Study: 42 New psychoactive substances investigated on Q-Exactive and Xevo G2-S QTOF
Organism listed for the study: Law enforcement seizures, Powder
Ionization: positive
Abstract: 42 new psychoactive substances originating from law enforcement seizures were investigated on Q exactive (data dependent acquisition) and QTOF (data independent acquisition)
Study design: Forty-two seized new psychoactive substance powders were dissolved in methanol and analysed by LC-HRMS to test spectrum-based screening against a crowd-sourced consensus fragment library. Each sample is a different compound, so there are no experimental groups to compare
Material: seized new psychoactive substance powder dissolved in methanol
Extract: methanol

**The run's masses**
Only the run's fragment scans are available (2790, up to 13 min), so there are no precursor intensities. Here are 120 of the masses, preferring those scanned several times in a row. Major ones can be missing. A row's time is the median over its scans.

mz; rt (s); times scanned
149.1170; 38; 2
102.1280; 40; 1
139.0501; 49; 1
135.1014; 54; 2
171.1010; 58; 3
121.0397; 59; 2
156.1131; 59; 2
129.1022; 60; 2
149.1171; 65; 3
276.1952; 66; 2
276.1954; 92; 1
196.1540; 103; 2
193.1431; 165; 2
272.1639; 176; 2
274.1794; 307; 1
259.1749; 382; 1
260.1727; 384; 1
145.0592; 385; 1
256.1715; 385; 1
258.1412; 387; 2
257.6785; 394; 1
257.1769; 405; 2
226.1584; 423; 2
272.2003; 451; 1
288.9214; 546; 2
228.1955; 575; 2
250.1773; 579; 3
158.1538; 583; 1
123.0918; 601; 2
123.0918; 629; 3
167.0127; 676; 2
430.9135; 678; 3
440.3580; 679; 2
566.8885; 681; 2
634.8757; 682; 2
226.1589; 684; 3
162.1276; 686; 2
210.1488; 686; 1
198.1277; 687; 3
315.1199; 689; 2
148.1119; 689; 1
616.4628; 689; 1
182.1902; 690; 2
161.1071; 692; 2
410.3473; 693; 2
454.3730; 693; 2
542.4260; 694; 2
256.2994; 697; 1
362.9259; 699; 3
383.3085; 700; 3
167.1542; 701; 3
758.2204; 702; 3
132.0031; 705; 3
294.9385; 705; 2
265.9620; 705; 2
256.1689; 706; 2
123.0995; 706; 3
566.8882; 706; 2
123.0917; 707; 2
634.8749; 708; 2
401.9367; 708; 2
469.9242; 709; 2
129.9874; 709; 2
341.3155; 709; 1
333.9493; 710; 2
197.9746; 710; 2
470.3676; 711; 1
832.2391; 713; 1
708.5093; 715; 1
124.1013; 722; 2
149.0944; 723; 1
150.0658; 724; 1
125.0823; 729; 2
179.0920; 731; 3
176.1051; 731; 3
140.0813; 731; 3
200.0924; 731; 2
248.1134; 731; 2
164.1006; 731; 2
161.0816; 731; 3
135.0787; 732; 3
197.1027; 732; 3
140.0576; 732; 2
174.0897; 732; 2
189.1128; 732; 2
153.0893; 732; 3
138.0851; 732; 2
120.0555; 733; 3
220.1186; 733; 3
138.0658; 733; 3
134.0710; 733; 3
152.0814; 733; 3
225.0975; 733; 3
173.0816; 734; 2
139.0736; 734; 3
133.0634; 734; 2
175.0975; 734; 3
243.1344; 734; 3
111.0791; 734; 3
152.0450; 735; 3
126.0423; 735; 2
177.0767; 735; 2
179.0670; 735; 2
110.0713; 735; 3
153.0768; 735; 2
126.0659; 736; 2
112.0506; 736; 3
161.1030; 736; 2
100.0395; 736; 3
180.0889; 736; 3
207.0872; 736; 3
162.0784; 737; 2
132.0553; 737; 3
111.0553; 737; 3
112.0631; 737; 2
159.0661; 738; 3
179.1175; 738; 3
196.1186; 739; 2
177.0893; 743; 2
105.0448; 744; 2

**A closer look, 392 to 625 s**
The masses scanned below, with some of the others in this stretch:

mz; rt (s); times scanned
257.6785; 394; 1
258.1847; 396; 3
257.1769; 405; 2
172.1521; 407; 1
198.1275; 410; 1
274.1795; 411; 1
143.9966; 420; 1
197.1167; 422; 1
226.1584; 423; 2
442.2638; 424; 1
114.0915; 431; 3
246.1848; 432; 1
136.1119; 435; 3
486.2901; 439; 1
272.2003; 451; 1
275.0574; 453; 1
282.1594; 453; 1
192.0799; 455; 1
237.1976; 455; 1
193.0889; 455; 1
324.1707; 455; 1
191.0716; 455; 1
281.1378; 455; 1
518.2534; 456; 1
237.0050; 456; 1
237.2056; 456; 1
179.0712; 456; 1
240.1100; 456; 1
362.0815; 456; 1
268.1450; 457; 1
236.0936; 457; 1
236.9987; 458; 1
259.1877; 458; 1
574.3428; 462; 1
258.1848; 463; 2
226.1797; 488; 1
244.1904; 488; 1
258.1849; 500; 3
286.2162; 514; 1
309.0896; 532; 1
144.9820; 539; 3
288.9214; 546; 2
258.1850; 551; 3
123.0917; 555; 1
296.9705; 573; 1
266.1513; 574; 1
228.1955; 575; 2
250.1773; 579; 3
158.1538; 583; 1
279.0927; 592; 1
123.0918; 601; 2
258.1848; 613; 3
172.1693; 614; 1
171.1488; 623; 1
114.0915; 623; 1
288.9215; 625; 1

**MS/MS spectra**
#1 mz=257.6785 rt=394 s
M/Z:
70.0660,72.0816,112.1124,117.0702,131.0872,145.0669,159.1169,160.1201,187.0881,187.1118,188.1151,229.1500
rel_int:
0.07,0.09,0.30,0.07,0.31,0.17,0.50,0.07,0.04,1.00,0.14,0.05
No confident match or formula.

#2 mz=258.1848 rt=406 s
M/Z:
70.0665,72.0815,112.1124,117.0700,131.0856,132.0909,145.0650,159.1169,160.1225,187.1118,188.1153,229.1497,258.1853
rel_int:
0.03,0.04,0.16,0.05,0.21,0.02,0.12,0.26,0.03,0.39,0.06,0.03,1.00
[M+H]+ of C17H23NO; best candidate, uncertain: 1-(2,3-dihydro-1H-inden-5-yl)-2-pyrrolidin-1-ylbutan-1-one, CCC(C(=O)c1ccc2c(c1)CCC2)N1CCCC1.
Chance of each structure for C17H23NO [M+H]+: 1-(2,3-dihydro-1H-inden-5-yl)-2-pyrrolidin-1-ylbutan-1-one, CCC(C(=O)c1ccc2c(c1)CCC2)N1CCCC1: 0.51; something else: 0.49
Assigned peaks: 70.0665 = C4H8N+ (loss of C13H16O); 72.0815 = C4H10N+ (loss of C13H14O); 112.1124 = C7H14N+ (loss of C10H10O); 117.0700 = C9H9+ (loss of C8H15NO); 131.0856 = C10H11+ (loss of C7H13NO); 145.0650 = C10H9O+ (loss of C7H15N); 159.1169 = C12H15+ (loss of C5H9NO); 187.1118 = C13H15O+ (loss of C4H9N); 258.1853 = C17H24NO+ (precursor)

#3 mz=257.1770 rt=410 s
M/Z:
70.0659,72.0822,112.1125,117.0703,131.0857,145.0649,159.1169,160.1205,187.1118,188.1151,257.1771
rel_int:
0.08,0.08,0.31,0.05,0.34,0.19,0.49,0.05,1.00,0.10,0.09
Formula candidates: C15H21N4+, score 0.81. The first would be C15H20N4 as [M+H]+. If C15H21N4+: assigned ions: 159.1169 C12H15+, 131.0857 C10H11+, 117.0703 C9H9+, 112.1125 C7H14N+, 72.0822 C4H10N+, 70.0659 C4H8N+.

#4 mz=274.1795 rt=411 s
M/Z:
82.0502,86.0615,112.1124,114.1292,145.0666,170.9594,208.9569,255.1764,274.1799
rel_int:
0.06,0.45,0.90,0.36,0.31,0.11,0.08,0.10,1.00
Formula candidates: C17H24NO2+, score 0.84. The first would be C17H23NO2 as [M+H]+. If C17H24NO2+: fragments: 145.0666 C10H9O+, 114.1292 C7H16N+, 112.1124 C7H14N+, 86.0615 C4H8NO+.

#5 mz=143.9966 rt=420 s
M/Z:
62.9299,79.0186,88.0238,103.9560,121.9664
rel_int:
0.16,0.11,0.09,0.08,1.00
Likely inorganic or metal-containing ion.

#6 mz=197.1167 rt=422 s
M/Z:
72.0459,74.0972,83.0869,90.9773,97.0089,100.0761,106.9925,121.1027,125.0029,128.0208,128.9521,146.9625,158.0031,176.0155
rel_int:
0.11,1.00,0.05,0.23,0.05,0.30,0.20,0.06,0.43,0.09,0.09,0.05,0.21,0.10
Tentative composition C11H17O3+. Another ion of the same compound would help confirm this. Some main peaks are unassigned, so the spectrum may be mixed.

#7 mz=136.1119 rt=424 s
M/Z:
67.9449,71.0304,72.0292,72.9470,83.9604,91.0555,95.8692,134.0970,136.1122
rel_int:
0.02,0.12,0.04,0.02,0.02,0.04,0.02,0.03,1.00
Composition C9H14N+; not identified further.

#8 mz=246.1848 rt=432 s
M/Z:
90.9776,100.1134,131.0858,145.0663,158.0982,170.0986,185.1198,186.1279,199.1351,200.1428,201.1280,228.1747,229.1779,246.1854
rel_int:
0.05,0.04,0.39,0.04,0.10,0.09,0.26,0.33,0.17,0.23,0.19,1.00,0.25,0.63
[M+H]+ of C16H23NO; best candidate, uncertain: 1-(2,3-dihydro-1H-inden-5-yl)-2-(ethylamino)pentan-1-one, CCCC(NCC)C(=O)c1ccc2c(c1)CCC2.
Chance of each structure for C16H23NO [M+H]+: 1-(2,3-dihydro-1H-inden-5-yl)-2-(ethylamino)pentan-1-one, CCCC(NCC)C(=O)c1ccc2c(c1)CCC2: 0.57; something else: 0.43
Assigned peaks: 100.1134 = C6H14N+ (loss of C10H10O); 131.0858 = C10H11+ (loss of C6H13NO); 145.0663 = C10H9O+ (loss of C6H15N); 158.0982 = C11H12N+ (loss of C5H12O); 186.1279 = C13H16N+ (loss of C3H8O); 200.1428 = C14H18N+ (loss of C2H6O); 201.1280 = C14H17O+ (loss of C2H7N); 228.1747 = C16H22N+ (loss of H2O); 246.1854 = C16H24NO+ (precursor)

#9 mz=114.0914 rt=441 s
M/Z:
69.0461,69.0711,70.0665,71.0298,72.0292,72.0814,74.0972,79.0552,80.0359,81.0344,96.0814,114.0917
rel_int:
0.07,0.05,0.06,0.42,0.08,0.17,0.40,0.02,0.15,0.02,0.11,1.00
Likely formula C6H11NO ([M+H]+, ion C6H12NO+).
Chance of each structure for C6H11NO [M+H]+: Caprolactam, OC1=NCCCCC1: 0.39; azepan-4-one, O=C1CCCNCC1: 0.03; 2-Acetylpyrrolidine, CC(=O)C1CCCN1: 0.03; something else: 0.55
Assigned peaks: 69.0711 = C5H9+ (loss of CH3NO); 70.0665 = C4H8N+ (loss of C2H4O); 72.0814 = C4H10N+ (loss of C2H2O); 79.0552 = C6H7+ (loss of H2O + NH3); 96.0814 = C6H10N+ (loss of H2O); 114.0917 = C6H12NO+ (precursor)

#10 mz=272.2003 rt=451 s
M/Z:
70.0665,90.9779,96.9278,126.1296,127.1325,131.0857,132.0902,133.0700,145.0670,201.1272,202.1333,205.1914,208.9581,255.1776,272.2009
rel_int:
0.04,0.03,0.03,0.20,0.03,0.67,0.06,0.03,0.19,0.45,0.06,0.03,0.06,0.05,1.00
Composition C18H26NO+; not identified further.
Assigned peaks: 70.0665 = C4H8N+; 126.1296 = C8H16N+ (loss of C10H10O); 131.0857 = C10H11+ (loss of C8H15NO); 201.1272 = C14H17O+ (loss of C4H9N); 255.1776 = C18H23O+ (loss of NH3); 272.2009 = C18H26NO+ (precursor)

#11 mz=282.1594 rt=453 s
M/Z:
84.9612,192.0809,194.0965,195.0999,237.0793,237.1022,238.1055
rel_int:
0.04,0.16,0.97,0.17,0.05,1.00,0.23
Likely formula C17H19N3O ([M+H]+, ion C17H20N3O+).
Chance of each structure for C17H19N3O [M+H]+: CN(C)C1Cc2ccccc2N(C(N)=O)c2ccccc21 (in silico): 0.14; something else: 0.86
Assigned peaks: 192.0809 = C14H10N+ (loss of C3H10N2O); 194.0965 = C14H12N+ (loss of C3H8N2O); 237.1022 = C15H13N2O+ (loss of C2H7N)

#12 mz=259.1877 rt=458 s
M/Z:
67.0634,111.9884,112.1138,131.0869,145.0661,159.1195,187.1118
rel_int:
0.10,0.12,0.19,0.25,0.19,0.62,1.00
[M+H]+ of C17H23NO; best candidate, uncertain: 1-(2,3-dihydro-1H-inden-5-yl)-2-pyrrolidin-1-ylbutan-1-one, CCC(C(=O)c1ccc2c(c1)CCC2)N1CCCC1. The selected precursor is its M+1 isotope peak.

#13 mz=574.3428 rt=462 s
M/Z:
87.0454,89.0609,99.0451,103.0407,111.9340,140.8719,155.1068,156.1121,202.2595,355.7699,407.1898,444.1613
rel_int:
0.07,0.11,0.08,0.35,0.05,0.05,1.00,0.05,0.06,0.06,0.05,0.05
Likely formula C25H48O13 ([M+NH4]+, ion C25H52NO13+).
Assigned peaks: 87.0454 = C4H7O2+; 89.0609 = C4H9O2+; 99.0451 = C5H7O2+; 103.0407 = C4H7O3+; 155.1068 = C9H15O2+

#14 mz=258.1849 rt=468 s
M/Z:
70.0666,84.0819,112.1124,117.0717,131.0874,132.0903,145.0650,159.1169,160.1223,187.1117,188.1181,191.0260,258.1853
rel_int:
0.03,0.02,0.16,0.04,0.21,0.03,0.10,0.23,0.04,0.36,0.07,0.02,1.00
[M+H]+ of C17H23NO; best candidate, uncertain: 1-(2,3-dihydro-1H-inden-5-yl)-2-pyrrolidin-1-ylbutan-1-one, CCC(C(=O)c1ccc2c(c1)CCC2)N1CCCC1.
Chance of each structure for C17H23NO [M+H]+: 1-(2,3-dihydro-1H-inden-5-yl)-2-pyrrolidin-1-ylbutan-1-one, CCC(C(=O)c1ccc2c(c1)CCC2)N1CCCC1: 0.51; something else: 0.49
Assigned peaks: 70.0666 = C4H8N+ (loss of C13H16O); 84.0819 = C5H10N+ (loss of C12H14O); 112.1124 = C7H14N+ (loss of C10H10O); 117.0717 = C9H9+ (loss of C8H15NO); 131.0874 = C10H11+ (loss of C7H13NO); 145.0650 = C10H9O+ (loss of C7H15N); 159.1169 = C12H15+ (loss of C5H9NO); 187.1117 = C13H15O+ (loss of C4H9N); 258.1853 = C17H24NO+ (precursor)

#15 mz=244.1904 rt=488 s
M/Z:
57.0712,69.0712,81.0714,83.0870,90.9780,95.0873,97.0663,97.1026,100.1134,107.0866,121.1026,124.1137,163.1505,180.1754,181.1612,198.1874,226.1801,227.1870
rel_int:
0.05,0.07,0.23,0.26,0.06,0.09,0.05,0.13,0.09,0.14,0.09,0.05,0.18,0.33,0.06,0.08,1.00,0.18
Likely formula C13H25NO3 ([M+H]+, ion C13H26NO3+).
Chance of each structure for C13H25NO3 [M+H]+: 13-amino-13-oxotridecanoic acid, NC(=O)CCCCCCCCCCCC(=O)O (in silico): 0.21; something else: 0.79
Assigned peaks: 57.0712 = C4H9+ (loss of C9H17NO3); 69.0712 = C5H9+ (loss of C8H17NO3); 81.0714 = C6H9+ (loss of C7H17NO3); 83.0870 = C6H11+ (loss of C7H15NO3); 95.0873 = C7H11+ (loss of C6H15NO3); 97.0663 = C6H9O+ (loss of C7H17NO2); 97.1026 = C7H13+ (loss of C6H13NO3); 100.1134 = C6H14N+ (loss of C7H12O3); 107.0866 = C8H11+; 121.1026 = C9H13+; 124.1137 = C8H14N+ (loss of C5H12O3); 180.1754 = C12H22N+ (loss of CH2O2 + H2O); 198.1874 = C12H24NO+ (loss of CH2O2); 226.1801 = C13H24NO2+ (loss of H2O)

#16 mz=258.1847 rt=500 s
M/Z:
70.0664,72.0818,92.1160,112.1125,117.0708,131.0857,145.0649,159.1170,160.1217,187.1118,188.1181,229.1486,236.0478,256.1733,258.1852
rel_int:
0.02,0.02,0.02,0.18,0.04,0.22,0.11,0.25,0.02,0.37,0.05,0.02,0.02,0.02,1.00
[M+H]+ of C17H23NO; best candidate, uncertain: 1-(2,3-dihydro-1H-inden-5-yl)-2-pyrrolidin-1-ylbutan-1-one, CCC(C(=O)c1ccc2c(c1)CCC2)N1CCCC1.
Chance of each structure for C17H23NO [M+H]+: 1-(2,3-dihydro-1H-inden-5-yl)-2-pyrrolidin-1-ylbutan-1-one, CCC(C(=O)c1ccc2c(c1)CCC2)N1CCCC1: 0.51; something else: 0.49
Assigned peaks: 70.0664 = C4H8N+ (loss of C13H16O); 72.0818 = C4H10N+ (loss of C13H14O); 112.1125 = C7H14N+ (loss of C10H10O); 117.0708 = C9H9+ (loss of C8H15NO); 131.0857 = C10H11+ (loss of C7H13NO); 145.0649 = C10H9O+ (loss of C7H15N); 159.1170 = C12H15+ (loss of C5H9NO); 187.1118 = C13H15O+ (loss of C4H9N); 258.1852 = C17H24NO+ (precursor)

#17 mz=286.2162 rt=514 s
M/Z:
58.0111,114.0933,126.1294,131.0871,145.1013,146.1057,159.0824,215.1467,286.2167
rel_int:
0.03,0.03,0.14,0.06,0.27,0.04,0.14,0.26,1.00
[M+H]+ of C19H27NO; best candidate, uncertain: TH-PVP, CCCC(C(=O)c1ccc2c(c1)CCCC2)N1CCCC1.
Chance of each structure for C19H27NO [M+H]+: TH-PVP, CCCC(C(=O)c1ccc2c(c1)CCCC2)N1CCCC1: 0.54; something else: 0.46
Assigned peaks: 126.1294 = C8H16N+ (loss of C11H12O); 131.0871 = C10H11+ (loss of C9H17NO); 145.1013 = C11H13+ (loss of C8H15NO); 159.0824 = C11H11O+ (loss of C8H17N); 286.2167 = C19H28NO+ (precursor)

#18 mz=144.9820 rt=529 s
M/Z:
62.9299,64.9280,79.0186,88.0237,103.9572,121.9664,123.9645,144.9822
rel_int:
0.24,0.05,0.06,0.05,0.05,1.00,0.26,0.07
Likely inorganic or metal-containing ion.

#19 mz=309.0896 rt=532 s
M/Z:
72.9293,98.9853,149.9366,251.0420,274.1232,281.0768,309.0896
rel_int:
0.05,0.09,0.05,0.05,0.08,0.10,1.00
Composition C17H14ClN4+; not identified further.

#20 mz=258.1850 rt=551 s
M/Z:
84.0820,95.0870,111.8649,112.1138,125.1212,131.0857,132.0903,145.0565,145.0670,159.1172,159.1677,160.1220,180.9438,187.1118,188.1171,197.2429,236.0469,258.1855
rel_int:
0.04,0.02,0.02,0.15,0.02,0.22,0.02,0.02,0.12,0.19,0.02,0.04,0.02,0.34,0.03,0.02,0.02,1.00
[M+H]+ of C17H23NO; best candidate, uncertain: 1-(2,3-dihydro-1H-inden-5-yl)-2-pyrrolidin-1-ylbutan-1-one, CCC(C(=O)c1ccc2c(c1)CCC2)N1CCCC1.
Chance of each structure for C17H23NO [M+H]+: 1-(2,3-dihydro-1H-inden-5-yl)-2-pyrrolidin-1-ylbutan-1-one, CCC(C(=O)c1ccc2c(c1)CCC2)N1CCCC1: 0.50; something else: 0.50
Assigned peaks: 84.0820 = C5H10N+ (loss of C12H14O); 95.0870 = C7H11+ (loss of C10H13NO); 112.1138 = C7H14N+ (loss of C10H10O); 131.0857 = C10H11+ (loss of C7H13NO); 159.1172 = C12H15+ (loss of C5H9NO); 187.1118 = C13H15O+ (loss of C4H9N); 258.1855 = C17H24NO+ (precursor)

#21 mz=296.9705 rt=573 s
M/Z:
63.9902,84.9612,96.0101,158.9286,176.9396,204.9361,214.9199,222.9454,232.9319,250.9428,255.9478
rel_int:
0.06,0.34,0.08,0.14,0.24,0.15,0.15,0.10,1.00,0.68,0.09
Likely inorganic or metal-containing ion.

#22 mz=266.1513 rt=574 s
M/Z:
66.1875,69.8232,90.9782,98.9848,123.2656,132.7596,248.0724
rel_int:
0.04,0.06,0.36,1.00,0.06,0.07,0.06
Composition C13H25KNO2+; not identified further. Another ion of the same compound would help confirm this.
Assigned peaks: 98.9848 = C2H4KO2+ (loss of C11H21N)

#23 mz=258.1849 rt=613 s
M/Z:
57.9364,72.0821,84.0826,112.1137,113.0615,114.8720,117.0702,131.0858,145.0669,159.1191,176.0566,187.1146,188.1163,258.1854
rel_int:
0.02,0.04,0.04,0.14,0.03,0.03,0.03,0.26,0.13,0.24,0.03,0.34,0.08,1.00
Fragments with one fitting formula: 117.0702 C9H9+, 113.0615 C6H9O2+, 112.1137 C7H14N+, 72.0821 C4H10N+.

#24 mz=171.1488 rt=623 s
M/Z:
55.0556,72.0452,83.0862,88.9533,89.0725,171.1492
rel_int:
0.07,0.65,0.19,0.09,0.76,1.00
Likely formula C9H18N2O ([M+H]+, ion C9H19N2O+).
Chance of each structure for C9H18N2O [M+H]+: 3-Cyclohexyl-1,1-dimethylurea, CN(C)C(=O)NC1CCCCC1: 0.49; something else: 0.51
Assigned peaks: 55.0556 = C4H7+ (loss of C5H12N2O); 72.0452 = C3H6NO+ (loss of C6H13N); 83.0862 = C6H11+ (loss of C3H8N2O); 89.0725 = C3H9N2O+ (loss of C6H10); 171.1492 = C9H19N2O+ (precursor)

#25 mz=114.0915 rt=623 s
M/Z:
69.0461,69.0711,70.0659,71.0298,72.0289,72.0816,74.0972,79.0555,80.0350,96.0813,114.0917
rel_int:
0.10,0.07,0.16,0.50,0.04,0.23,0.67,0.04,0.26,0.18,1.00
Likely formula C6H11NO ([M+H]+, ion C6H12NO+).
Chance of each structure for C6H11NO [M+H]+: Caprolactam, OC1=NCCCCC1: 0.39; azepan-4-one, O=C1CCCNCC1: 0.03; 2-Acetylpyrrolidine, CC(=O)C1CCCN1: 0.03; something else: 0.55
Assigned peaks: 69.0711 = C5H9+ (loss of CH3NO); 70.0659 = C4H8N+ (loss of C2H4O); 72.0816 = C4H10N+ (loss of C2H2O); 79.0555 = C6H7+ (loss of H2O + NH3); 96.0813 = C6H10N+ (loss of H2O); 114.0917 = C6H12NO+ (precursor)

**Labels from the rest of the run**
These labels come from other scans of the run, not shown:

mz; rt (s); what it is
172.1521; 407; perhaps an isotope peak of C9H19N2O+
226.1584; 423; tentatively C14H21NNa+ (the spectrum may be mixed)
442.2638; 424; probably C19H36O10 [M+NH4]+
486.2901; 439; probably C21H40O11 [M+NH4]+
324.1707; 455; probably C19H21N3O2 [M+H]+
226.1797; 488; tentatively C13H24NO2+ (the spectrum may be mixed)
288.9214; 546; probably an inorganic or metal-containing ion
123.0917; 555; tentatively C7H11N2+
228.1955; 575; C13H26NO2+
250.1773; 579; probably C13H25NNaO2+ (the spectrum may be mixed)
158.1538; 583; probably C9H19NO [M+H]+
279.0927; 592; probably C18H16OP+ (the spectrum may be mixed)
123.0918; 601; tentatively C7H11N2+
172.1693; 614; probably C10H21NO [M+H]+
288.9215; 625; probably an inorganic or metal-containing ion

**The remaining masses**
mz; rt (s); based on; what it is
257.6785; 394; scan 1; unlabelled
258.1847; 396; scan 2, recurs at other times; tentatively 1-(2,3-dihydro-1H-inden-5-yl)-2-pyrrolidin-1-ylbutan-1-one, C17H23NO [M+H]+ (perhaps background, or a peak's tail)
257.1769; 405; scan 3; unlabelled
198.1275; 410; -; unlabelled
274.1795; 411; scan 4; unlabelled
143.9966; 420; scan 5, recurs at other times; probably an inorganic or metal-containing ion (perhaps background, or a peak's tail)
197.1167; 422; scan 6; tentatively C11H17O3+ (the spectrum may be mixed)
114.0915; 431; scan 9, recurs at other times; probably C6H11NO [M+H]+ (perhaps background, or a peak's tail)
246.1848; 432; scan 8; tentatively 1-(2,3-dihydro-1H-inden-5-yl)-2-(ethylamino)pentan-1-one, C16H23NO [M+H]+
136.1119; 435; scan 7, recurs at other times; probably C9H14N+ (perhaps background, or a peak's tail)
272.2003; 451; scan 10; C18H26NO+
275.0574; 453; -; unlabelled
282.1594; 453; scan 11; probably C17H19N3O [M+H]+
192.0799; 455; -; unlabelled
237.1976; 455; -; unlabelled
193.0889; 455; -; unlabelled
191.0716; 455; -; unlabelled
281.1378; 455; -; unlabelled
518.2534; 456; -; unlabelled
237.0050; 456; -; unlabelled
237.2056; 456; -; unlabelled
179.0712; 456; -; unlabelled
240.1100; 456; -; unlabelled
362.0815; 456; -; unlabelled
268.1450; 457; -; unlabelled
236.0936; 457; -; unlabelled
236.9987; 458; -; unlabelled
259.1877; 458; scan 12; perhaps an isotope peak of C17H24NO+
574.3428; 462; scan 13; probably C25H48O13 [M+NH4]+
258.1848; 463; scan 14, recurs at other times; tentatively 1-(2,3-dihydro-1H-inden-5-yl)-2-pyrrolidin-1-ylbutan-1-one, C17H23NO [M+H]+ (perhaps background, or a peak's tail)
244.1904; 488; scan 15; probably C13H25NO3 [M+H]+
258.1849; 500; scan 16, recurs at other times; tentatively 1-(2,3-dihydro-1H-inden-5-yl)-2-pyrrolidin-1-ylbutan-1-one, C17H23NO [M+H]+ (perhaps background, or a peak's tail)
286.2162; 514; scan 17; tentatively TH-PVP, C19H27NO [M+H]+
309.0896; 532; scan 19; probably C17H14ClN4+
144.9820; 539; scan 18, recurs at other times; probably an inorganic or metal-containing ion (perhaps background, or a peak's tail)
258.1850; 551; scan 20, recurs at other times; tentatively 1-(2,3-dihydro-1H-inden-5-yl)-2-pyrrolidin-1-ylbutan-1-one, C17H23NO [M+H]+ (perhaps background, or a peak's tail)
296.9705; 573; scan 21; probably an inorganic or metal-containing ion
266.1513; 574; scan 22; probably C13H25KNO2+
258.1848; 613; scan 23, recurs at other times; unlabelled (perhaps background, or a peak's tail)
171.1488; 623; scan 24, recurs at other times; probably C9H18N2O [M+H]+ (perhaps background, or a peak's tail)
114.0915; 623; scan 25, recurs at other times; probably C6H11NO [M+H]+ (perhaps background, or a peak's tail)